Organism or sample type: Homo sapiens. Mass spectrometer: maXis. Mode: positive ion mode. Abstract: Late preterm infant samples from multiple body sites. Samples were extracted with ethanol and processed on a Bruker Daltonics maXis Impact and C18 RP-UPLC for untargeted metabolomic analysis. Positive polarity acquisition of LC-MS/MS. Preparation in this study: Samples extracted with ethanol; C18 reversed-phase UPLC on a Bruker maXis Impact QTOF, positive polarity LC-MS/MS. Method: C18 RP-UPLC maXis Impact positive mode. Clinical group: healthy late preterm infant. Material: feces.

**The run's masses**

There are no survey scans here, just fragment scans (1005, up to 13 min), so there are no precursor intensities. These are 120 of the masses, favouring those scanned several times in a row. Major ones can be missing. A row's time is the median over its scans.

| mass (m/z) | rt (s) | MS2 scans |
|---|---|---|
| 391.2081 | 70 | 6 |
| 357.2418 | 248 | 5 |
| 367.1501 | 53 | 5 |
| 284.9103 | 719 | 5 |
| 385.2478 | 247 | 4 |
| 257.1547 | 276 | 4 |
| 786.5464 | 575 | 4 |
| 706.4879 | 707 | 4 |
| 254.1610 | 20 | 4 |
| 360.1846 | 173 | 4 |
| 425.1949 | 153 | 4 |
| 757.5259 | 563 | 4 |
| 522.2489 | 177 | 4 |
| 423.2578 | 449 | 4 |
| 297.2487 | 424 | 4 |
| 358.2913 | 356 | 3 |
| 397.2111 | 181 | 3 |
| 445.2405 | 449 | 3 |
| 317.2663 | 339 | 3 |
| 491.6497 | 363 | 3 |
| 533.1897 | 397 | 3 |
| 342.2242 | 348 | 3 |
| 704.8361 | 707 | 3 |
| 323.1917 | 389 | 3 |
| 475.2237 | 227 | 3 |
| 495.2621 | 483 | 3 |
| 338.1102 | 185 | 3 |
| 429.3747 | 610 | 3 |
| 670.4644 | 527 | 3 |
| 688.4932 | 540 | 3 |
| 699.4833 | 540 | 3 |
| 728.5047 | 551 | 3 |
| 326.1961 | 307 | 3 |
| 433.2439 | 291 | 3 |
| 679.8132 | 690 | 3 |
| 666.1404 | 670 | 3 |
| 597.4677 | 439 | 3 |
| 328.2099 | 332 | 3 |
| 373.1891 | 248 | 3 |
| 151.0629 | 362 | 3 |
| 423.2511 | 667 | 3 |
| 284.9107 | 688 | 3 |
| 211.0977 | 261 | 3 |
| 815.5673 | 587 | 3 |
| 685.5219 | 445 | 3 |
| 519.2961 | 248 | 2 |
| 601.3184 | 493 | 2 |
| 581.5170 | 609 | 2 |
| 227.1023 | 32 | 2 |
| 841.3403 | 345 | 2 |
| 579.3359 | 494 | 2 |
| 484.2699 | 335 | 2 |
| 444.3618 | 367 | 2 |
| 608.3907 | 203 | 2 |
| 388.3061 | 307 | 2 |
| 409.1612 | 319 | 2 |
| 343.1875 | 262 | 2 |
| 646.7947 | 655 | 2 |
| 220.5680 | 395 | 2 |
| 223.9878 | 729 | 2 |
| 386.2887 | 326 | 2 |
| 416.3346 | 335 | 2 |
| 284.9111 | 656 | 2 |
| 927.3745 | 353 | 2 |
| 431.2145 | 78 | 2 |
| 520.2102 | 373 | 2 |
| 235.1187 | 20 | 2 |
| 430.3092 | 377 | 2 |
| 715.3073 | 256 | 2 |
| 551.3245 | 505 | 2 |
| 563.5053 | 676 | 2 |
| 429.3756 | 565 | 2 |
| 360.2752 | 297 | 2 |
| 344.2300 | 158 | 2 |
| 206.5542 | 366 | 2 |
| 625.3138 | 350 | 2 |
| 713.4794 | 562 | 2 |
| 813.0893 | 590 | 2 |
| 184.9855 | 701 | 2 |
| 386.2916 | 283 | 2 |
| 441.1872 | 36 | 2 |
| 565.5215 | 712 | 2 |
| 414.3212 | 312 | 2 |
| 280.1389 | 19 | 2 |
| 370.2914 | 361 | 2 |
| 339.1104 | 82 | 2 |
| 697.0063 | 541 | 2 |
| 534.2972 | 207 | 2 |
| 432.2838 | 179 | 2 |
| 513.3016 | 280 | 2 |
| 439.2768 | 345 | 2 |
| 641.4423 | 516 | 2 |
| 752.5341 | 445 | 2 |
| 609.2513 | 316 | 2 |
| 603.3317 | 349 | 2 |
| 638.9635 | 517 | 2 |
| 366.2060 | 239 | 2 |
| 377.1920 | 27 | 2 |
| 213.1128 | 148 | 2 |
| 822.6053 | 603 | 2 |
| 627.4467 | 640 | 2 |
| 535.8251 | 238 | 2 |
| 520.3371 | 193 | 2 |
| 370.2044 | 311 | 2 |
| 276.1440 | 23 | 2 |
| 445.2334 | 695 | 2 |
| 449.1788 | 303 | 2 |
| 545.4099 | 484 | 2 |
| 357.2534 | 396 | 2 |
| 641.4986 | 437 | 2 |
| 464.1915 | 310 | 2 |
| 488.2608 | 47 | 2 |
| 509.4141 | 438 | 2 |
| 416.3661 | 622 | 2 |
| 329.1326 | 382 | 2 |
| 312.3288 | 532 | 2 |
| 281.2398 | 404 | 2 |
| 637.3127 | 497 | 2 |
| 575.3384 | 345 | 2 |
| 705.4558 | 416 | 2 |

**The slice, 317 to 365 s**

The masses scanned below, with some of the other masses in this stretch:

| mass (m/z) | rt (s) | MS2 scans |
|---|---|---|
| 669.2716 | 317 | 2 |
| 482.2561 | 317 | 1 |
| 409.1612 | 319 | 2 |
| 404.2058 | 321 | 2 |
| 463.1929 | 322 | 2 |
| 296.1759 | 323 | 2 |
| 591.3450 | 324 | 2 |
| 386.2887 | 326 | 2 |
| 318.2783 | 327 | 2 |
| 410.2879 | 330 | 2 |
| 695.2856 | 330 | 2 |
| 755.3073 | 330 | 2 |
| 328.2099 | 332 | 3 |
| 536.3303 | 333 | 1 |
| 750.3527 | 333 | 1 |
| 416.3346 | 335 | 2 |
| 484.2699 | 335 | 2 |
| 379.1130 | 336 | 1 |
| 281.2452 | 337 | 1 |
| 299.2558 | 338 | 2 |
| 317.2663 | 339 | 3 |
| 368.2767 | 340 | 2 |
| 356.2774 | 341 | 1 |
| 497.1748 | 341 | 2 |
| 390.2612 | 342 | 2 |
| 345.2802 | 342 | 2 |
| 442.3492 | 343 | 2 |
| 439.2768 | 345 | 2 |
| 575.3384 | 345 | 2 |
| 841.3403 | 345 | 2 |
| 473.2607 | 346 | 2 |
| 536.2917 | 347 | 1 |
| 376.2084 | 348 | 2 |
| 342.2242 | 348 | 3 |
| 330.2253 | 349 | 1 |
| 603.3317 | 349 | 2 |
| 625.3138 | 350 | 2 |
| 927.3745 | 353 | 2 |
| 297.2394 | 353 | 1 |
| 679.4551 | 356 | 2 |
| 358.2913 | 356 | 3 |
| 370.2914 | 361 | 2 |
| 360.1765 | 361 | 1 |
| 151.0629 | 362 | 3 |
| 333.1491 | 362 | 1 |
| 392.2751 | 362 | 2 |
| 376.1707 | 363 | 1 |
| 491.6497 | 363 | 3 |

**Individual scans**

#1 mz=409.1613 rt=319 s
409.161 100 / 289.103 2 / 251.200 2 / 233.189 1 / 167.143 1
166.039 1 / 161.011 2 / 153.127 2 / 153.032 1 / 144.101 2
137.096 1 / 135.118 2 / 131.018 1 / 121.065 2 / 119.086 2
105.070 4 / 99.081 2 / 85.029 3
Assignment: Tentative composition C22H26NaO6+. This scan alone may not settle the call. Confidence 0.71.
Peaks:
409.161 = C22H26NaO6+ (precursor)
167.143 = C11H19O+
153.032 = C9H6NaO+
137.096 = C9H13O+
135.118 = C10H15+
119.086 = C9H11+
105.070 = C8H9+
99.081 = C6H11O+
85.029 = C4H5O2+
Candidates for C22H26O6 [M+Na]+, with the chance of each:
Cc1cccc(C2OC3COC(c4cccc(C)c4)OC3C(C(O)CO)O2)c1 12%
other 88%

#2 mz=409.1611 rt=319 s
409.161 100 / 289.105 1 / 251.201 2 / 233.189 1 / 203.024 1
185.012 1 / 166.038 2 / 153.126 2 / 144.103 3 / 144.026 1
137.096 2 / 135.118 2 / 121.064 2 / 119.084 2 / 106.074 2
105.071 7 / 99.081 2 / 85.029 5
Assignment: Tentative composition C22H26NaO6+. This scan alone may not settle the call. Confidence 0.71.
Peaks:
409.161 = C22H26NaO6+ (precursor)
153.126 = C8H18NaO+
135.118 = C10H15+
105.071 = C8H9+
99.081 = C6H11O+
85.029 = C4H5O2+
Candidates for C22H26O6 [M+Na]+, with the chance of each:
Cc1cccc(C2OC3COC(c4cccc(C)c4)OC3C(C(O)CO)O2)c1 12%
other 88%

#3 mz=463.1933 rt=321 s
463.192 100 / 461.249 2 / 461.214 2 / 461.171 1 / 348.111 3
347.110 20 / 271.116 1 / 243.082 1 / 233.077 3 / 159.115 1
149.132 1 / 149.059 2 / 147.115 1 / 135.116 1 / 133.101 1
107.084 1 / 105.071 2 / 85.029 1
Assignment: C22H32NaO9+; most likely C22H32O9 as [M+Na]+. No structure assigned. Confidence 0.84.
Peaks:
463.192 = C22H32NaO9+ (precursor)
347.110 = C16H20NaO7+
233.077 = C11H14NaO4+
105.071 = C8H9+
85.029 = C4H5O2+

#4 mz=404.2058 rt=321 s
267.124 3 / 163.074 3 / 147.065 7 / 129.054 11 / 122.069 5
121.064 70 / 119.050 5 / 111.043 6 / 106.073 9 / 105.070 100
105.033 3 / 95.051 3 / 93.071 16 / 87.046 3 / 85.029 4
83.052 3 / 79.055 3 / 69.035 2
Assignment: C22H30NO6+; most likely C22H26O6 as [M+NH4]+. No structure assigned. Confidence 0.95.
Peaks:
147.065 = C6H11O4+
129.054 = C6H9O3+
121.064 = C8H9O+
119.050 = C8H7O+
111.043 = C6H7O2+
105.070 = C8H9+
93.071 = C7H9+
Candidates for C22H26O6 [M+NH4]+, with the chance of each:
Cc1ccc(C2OC3COC(c4ccc(C)cc4)OC3C(C(O)CO)O2)cc1 47%
Cc1ccc(C2OCC(C(O)C(O)C3COC(c4ccc(C)cc4)O3)O2)cc1 9%
Cc1ccccc1C1OC2COC(c3ccccc3C)OC2C(C(O)CO)O1 4%
Cc1ccc(C2OCC(C3OC(c4ccc(C)cc4)OC3C(O)CO)O2)cc1 3%
other 37%

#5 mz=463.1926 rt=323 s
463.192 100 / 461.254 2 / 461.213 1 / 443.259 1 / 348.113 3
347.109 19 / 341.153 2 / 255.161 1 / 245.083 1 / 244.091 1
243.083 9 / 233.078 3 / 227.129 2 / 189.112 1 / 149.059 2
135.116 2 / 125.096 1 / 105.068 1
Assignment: C22H32NaO9+; most likely C22H32O9 as [M+Na]+. No structure assigned. This scan alone may not settle the call. Confidence 0.83.
Peaks:
463.192 = C22H32NaO9+ (precursor)
347.109 = C16H20NaO7+
245.083 = C14H13O4+
233.078 = C11H14NaO4+
189.112 = C9H17O4+
125.096 = C8H13O+

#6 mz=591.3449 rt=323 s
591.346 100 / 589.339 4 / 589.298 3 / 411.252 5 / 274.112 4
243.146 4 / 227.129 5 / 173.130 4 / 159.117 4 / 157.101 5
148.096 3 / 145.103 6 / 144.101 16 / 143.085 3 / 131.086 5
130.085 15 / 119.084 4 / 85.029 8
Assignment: C32H51N2O6S+; most likely C32H50N2O6S as [M+H]+. No structure assigned. Confidence 0.74.
Peaks:
591.346 = C32H51N2O6S+ (precursor)
227.129 = C12H19O4+
173.130 = C8H17N2O2+
159.117 = C12H15+
157.101 = C12H13+
148.096 = C6H14NO3+
144.101 = C7H14NO2+
143.085 = C11H11+
130.085 = C6H12NO2+
119.084 = C9H11+
85.029 = C4H5O2+

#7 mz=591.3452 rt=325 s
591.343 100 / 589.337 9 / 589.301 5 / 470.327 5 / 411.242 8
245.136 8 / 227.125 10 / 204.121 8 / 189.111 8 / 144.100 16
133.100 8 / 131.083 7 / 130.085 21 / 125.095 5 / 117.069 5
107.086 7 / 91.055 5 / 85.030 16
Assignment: C32H51N2O6S+; most likely C32H50N2O6S as [M+H]+. No structure assigned. This scan alone may not settle the call. Confidence 0.71.
Peaks:
227.125 = C7H19N2O6+
189.111 = C9H17O4+
133.100 = C10H13+
131.083 = C5H11N2O2+
130.085 = C6H12NO2+
125.095 = C8H13O+
117.069 = C9H9+
107.086 = C8H11+
91.055 = C7H7+
85.030 = C4H5O2+

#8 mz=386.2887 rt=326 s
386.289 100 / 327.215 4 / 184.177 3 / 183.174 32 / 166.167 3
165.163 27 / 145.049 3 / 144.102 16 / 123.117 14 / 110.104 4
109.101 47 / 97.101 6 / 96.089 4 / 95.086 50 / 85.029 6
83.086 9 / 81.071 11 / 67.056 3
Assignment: C21H40NO5+; most likely C21H39NO5 as [M+H]+. No structure assigned. Confidence 0.85.
Peaks:
386.289 = C21H40NO5+ (precursor)
327.215 = C18H31O5+
183.174 = C12H23O+
165.163 = C12H21+
145.049 = C6H9O4+
144.102 = C7H14NO2+
123.117 = C9H15+
109.101 = C8H13+
97.101 = C7H13+
95.086 = C7H11+
85.029 = C4H5O2+
83.086 = C6H11+
81.071 = C6H9+
67.056 = C5H7+

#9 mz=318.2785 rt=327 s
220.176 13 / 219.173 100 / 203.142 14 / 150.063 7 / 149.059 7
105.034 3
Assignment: Ion formula C21H36NO+; adduct and structure open. Confidence 1.00.
Peaks:
219.173 = C15H23O+
203.142 = C14H19O+

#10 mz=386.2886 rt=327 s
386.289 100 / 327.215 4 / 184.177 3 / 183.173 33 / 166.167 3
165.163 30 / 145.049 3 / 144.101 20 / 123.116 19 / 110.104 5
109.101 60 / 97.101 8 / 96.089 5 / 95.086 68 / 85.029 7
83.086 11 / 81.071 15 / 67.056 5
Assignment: C21H40NO5+; most likely C21H39NO5 as [M+H]+. No structure assigned. Confidence 0.85.
Peaks:
386.289 = C21H40NO5+ (precursor)
327.215 = C18H31O5+
183.173 = C12H23O+
165.163 = C12H21+
145.049 = C6H9O4+
144.101 = C7H14NO2+
123.116 = C9H15+
109.101 = C8H13+
97.101 = C7H13+
95.086 = C7H11+
85.029 = C4H5O2+
83.086 = C6H11+
81.071 = C6H9+
67.056 = C5H7+

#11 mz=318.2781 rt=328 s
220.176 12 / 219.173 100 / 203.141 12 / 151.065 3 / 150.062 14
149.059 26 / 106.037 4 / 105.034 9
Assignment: Ion formula C21H36NO+; adduct and structure open. This scan alone may not settle the call. Confidence 0.98.
Peaks:
219.173 = C15H23O+
105.034 = C7H5O+

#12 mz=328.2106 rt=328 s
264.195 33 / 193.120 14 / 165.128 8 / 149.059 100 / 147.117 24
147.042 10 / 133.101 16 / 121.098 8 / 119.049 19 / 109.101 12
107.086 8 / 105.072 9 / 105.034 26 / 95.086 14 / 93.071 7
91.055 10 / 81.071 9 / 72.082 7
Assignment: Ion formula C17H30NO5+; adduct and structure open. This scan alone may not settle the call. Confidence 0.97.
Peaks:
264.195 = C16H26NO2+
165.128 = C11H17O+
149.059 = C9H9O2+
147.117 = C11H15+
133.101 = C10H13+
119.049 = C8H7O+
109.101 = C8H13+
107.086 = C8H11+
105.072 = C8H9+
105.034 = C7H5O+
95.086 = C7H11+
93.071 = C7H9+
91.055 = C7H7+
81.071 = C6H9+
72.082 = C4H10N+

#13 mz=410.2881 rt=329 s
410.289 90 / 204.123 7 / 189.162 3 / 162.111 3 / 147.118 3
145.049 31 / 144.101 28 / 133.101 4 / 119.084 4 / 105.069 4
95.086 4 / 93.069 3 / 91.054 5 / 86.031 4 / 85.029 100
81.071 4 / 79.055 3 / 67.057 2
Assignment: A weak lead: CAR 16:3;O, C23H39NO5, [M+H]+. Confidence 0.58.
Peaks:
410.289 = C23H40NO5+ (precursor)
204.123 = C9H18NO4+
145.049 = C6H9O4+
144.101 = C7H14NO2+
133.101 = C10H13+
105.069 = C8H9+
95.086 = C7H11+
91.054 = C7H7+
85.029 = C4H5O2+
81.071 = C6H9+

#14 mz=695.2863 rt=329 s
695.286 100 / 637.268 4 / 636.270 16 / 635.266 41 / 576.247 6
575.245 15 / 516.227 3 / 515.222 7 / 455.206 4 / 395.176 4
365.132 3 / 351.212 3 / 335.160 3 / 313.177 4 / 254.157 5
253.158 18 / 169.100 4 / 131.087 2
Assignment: Tentative composition C32H48NaO15+. Confidence 0.58.
Peaks:
695.286 = C32H48NaO15+ (precursor)
635.266 = C30H44NaO13+
515.222 = C26H36NaO9+
455.206 = C24H32NaO7+
395.176 = C20H27O8+
335.160 = C20H24NaO3+
313.177 = C18H26NaO3+
131.087 = C10H11+

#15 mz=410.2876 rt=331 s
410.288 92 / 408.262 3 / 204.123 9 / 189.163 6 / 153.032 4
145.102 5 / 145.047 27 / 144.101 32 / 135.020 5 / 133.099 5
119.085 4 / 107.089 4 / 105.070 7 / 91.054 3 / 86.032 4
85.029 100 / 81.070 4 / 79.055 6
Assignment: A weak lead: CAR 16:3;O, C23H39NO5, [M+H]+. Confidence 0.57.
Peaks:
410.288 = C23H40NO5+ (precursor)
204.123 = C9H18NO4+
189.163 = C14H21+
144.101 = C7H14NO2+
105.070 = C8H9+
85.029 = C4H5O2+
81.070 = C6H9+
79.055 = C6H7+

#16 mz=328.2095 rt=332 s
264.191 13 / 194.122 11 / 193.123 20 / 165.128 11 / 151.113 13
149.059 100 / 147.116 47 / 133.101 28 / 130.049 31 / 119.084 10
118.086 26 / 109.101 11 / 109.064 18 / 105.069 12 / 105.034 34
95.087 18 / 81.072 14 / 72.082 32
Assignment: Ion formula C17H30NO5+; adduct and structure open. This scan alone may not settle the call. Confidence 0.97.
Peaks:
193.123 = C12H17O2+
165.128 = C11H17O+
151.113 = C10H15O+
149.059 = C9H9O2+
147.116 = C11H15+
133.101 = C10H13+
119.084 = C9H11+
118.086 = C5H12NO2+
109.101 = C8H13+
109.064 = C7H9O+
105.069 = C8H9+
105.034 = C7H5O+
95.087 = C7H11+
81.072 = C6H9+
72.082 = C4H10N+

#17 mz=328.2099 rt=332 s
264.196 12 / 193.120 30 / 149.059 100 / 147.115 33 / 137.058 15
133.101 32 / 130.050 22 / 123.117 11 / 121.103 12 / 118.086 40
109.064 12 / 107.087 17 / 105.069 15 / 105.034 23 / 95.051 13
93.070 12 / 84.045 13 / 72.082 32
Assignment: Ion formula C17H30NO5+; adduct and structure open. Confidence 0.99.
Peaks:
264.196 = C16H26NO2+
149.059 = C9H9O2+
133.101 = C10H13+
130.050 = C5H8NO3+
123.117 = C9H15+
121.103 = C9H13+
118.086 = C5H12NO2+
109.064 = C7H9O+
107.087 = C8H11+
105.069 = C8H9+
105.034 = C7H5O+
95.051 = C6H7O+
93.070 = C7H9+
84.045 = C4H6NO+
72.082 = C4H10N+

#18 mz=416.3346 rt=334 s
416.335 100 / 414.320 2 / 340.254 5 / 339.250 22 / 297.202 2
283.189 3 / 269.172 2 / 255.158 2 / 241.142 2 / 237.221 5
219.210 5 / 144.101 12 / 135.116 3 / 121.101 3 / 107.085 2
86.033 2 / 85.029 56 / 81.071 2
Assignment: [M+H]+ of CAR 16:0;O, C23H45NO5. Confidence 0.91.
Peaks:
416.335 = C23H46NO5+ (precursor)
237.221 = C16H29O+
219.210 = C16H27+
144.101 = C7H14NO2+
135.116 = C10H15+
121.101 = C9H13+
85.029 = C4H5O2+
81.071 = C6H9+

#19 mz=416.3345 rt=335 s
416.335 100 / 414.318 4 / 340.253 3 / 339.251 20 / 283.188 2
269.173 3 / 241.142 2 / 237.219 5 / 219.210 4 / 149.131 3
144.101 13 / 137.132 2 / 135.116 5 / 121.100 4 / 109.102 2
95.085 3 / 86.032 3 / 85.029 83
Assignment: [M+H]+ of CAR 16:0;O, C23H45NO5. Confidence 0.92.
Peaks:
416.335 = C23H46NO5+ (precursor)
339.251 = C20H35O4+
219.210 = C16H27+
144.101 = C7H14NO2+
135.116 = C10H15+
121.100 = C9H13+
85.029 = C4H5O2+

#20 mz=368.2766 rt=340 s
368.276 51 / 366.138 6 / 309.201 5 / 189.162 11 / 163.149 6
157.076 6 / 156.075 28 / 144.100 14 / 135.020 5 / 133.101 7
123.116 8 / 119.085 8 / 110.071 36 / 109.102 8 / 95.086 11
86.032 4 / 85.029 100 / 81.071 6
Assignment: Ion formula C21H38NO4+; adduct and structure open. Confidence 0.99. Likely class: Fatty Acyls.
Peaks:
163.149 = C12H19+
133.101 = C10H13+
123.116 = C9H15+
119.085 = C9H11+
109.102 = C8H13+
95.086 = C7H11+
85.029 = C4H5O2+
81.071 = C6H9+

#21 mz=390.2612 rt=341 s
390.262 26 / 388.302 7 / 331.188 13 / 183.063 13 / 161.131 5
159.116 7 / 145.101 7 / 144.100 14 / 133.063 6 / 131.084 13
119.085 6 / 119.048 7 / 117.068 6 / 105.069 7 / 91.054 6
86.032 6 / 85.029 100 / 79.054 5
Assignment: Ion formula C21H37NNaO4+; adduct and structure open. This ion alone may not settle the call. Confidence 0.97.
Peaks:
390.262 = C21H37NNaO4+ (precursor)
331.188 = C18H28NaO4+
183.063 = C7H12NaO4+
133.063 = C7H10NaO+
85.029 = C4H5O2+
79.054 = C6H7+

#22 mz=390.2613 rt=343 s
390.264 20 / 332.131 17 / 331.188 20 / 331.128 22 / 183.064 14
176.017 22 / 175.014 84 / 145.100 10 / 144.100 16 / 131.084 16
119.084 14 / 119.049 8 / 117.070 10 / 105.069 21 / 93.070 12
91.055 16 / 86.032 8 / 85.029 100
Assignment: Ion formula C21H37NNaO4+; adduct and structure open. This ion alone may not settle the call. Confidence 0.96.
Peaks:
390.264 = C21H37NNaO4+ (precursor)
331.188 = C18H28NaO4+
117.070 = C9H9+
91.055 = C7H7+
85.029 = C4H5O2+

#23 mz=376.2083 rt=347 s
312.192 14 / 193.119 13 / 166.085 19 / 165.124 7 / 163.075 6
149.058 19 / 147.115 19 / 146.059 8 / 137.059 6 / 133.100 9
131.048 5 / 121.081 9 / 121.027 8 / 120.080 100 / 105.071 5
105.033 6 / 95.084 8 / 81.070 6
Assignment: C21H30NO5+; most likely C21H29NO5 as [M+H]+. No structure assigned. Confidence 0.93.
Peaks:
163.075 = C10H11O2+
149.058 = C9H9O2+
146.059 = C9H8NO+
137.059 = C8H9O2+
133.100 = C10H13+
131.048 = C9H7O+
121.027 = C7H5O2+
120.080 = C8H10N+
105.071 = C8H9+
105.033 = C7H5O+
95.084 = C7H11+
81.070 = C6H9+

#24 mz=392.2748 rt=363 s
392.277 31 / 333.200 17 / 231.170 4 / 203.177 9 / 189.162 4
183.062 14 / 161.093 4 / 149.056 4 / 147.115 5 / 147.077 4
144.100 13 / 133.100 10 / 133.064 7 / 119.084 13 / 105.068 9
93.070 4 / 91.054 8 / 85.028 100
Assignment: Ion formula C21H39NNaO4+; adduct and structure open. This ion alone may not settle the call. Confidence 0.90.
Peaks:
392.277 = C21H39NNaO4+ (precursor)
231.170 = C14H24NaO+
183.062 = C7H12NaO4+
161.093 = C9H14NaO+
147.077 = C8H12NaO+
93.070 = C7H9+
85.028 = C4H5O2+

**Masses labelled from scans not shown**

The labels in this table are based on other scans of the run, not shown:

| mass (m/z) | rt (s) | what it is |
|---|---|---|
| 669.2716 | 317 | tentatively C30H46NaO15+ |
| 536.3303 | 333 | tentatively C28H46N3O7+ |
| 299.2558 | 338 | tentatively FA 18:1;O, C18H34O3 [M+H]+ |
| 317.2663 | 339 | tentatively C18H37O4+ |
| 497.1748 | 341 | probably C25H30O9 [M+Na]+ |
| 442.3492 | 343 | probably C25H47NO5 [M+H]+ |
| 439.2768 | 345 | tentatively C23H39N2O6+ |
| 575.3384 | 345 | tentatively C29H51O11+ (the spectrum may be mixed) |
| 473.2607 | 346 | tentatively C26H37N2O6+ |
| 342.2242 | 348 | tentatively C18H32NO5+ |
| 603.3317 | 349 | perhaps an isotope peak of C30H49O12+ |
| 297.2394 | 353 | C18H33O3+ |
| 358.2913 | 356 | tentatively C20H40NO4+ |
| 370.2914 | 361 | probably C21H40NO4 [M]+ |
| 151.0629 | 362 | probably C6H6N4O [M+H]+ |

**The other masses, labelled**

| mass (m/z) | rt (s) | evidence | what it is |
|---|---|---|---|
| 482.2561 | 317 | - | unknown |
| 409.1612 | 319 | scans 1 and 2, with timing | probably [M+Na]+ of the molecule that gives 404.2058 (C22H26O6) |
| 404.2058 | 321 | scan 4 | probably C22H26O6 [M+NH4]+ |
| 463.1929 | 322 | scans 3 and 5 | probably C22H32O9 [M+Na]+ |
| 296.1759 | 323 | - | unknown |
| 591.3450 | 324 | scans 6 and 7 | probably C32H50N2O6S [M+H]+ |
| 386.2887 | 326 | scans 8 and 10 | probably C21H39NO5 [M+H]+ |
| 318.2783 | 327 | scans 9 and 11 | C21H36NO+ |
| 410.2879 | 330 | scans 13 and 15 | tentatively CAR 16:3;O, C23H39NO5 [M+H]+ |
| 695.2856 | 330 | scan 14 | tentatively C32H48NaO15+ |
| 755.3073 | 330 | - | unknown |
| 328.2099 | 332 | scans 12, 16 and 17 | probably C17H30NO5+ |
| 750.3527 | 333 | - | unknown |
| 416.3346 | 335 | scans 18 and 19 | CAR 16:0;O, C23H45NO5 [M+H]+ |
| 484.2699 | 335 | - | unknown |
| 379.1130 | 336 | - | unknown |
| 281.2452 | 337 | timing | probably [M+H-H2O]+ of the molecule that gives 299.2558 (tentatively FA 18:1;O) |
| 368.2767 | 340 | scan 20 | C21H38NO4+ |
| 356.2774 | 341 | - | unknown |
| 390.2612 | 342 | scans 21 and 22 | probably C21H37NNaO4+ |
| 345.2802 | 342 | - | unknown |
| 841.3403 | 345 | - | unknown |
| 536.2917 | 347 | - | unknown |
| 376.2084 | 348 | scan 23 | probably C21H29NO5 [M+H]+ |
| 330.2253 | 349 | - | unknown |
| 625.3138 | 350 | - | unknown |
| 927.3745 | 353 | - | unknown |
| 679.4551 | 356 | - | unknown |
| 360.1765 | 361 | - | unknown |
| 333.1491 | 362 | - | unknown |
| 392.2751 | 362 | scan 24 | probably C21H39NNaO4+ |
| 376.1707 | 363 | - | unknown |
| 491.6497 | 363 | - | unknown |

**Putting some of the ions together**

- At 321 s, 2 masses probably come from one molecule, C22H26O6: 404.2058 [M+NH4]+ and 409.1612 [M+Na]+.
- At 338 s, 2 masses probably come from one molecule, tentatively FA 18:1;O (C18H34O3): 299.2558 [M+H]+ and 281.2452 [M+H-H2O]+.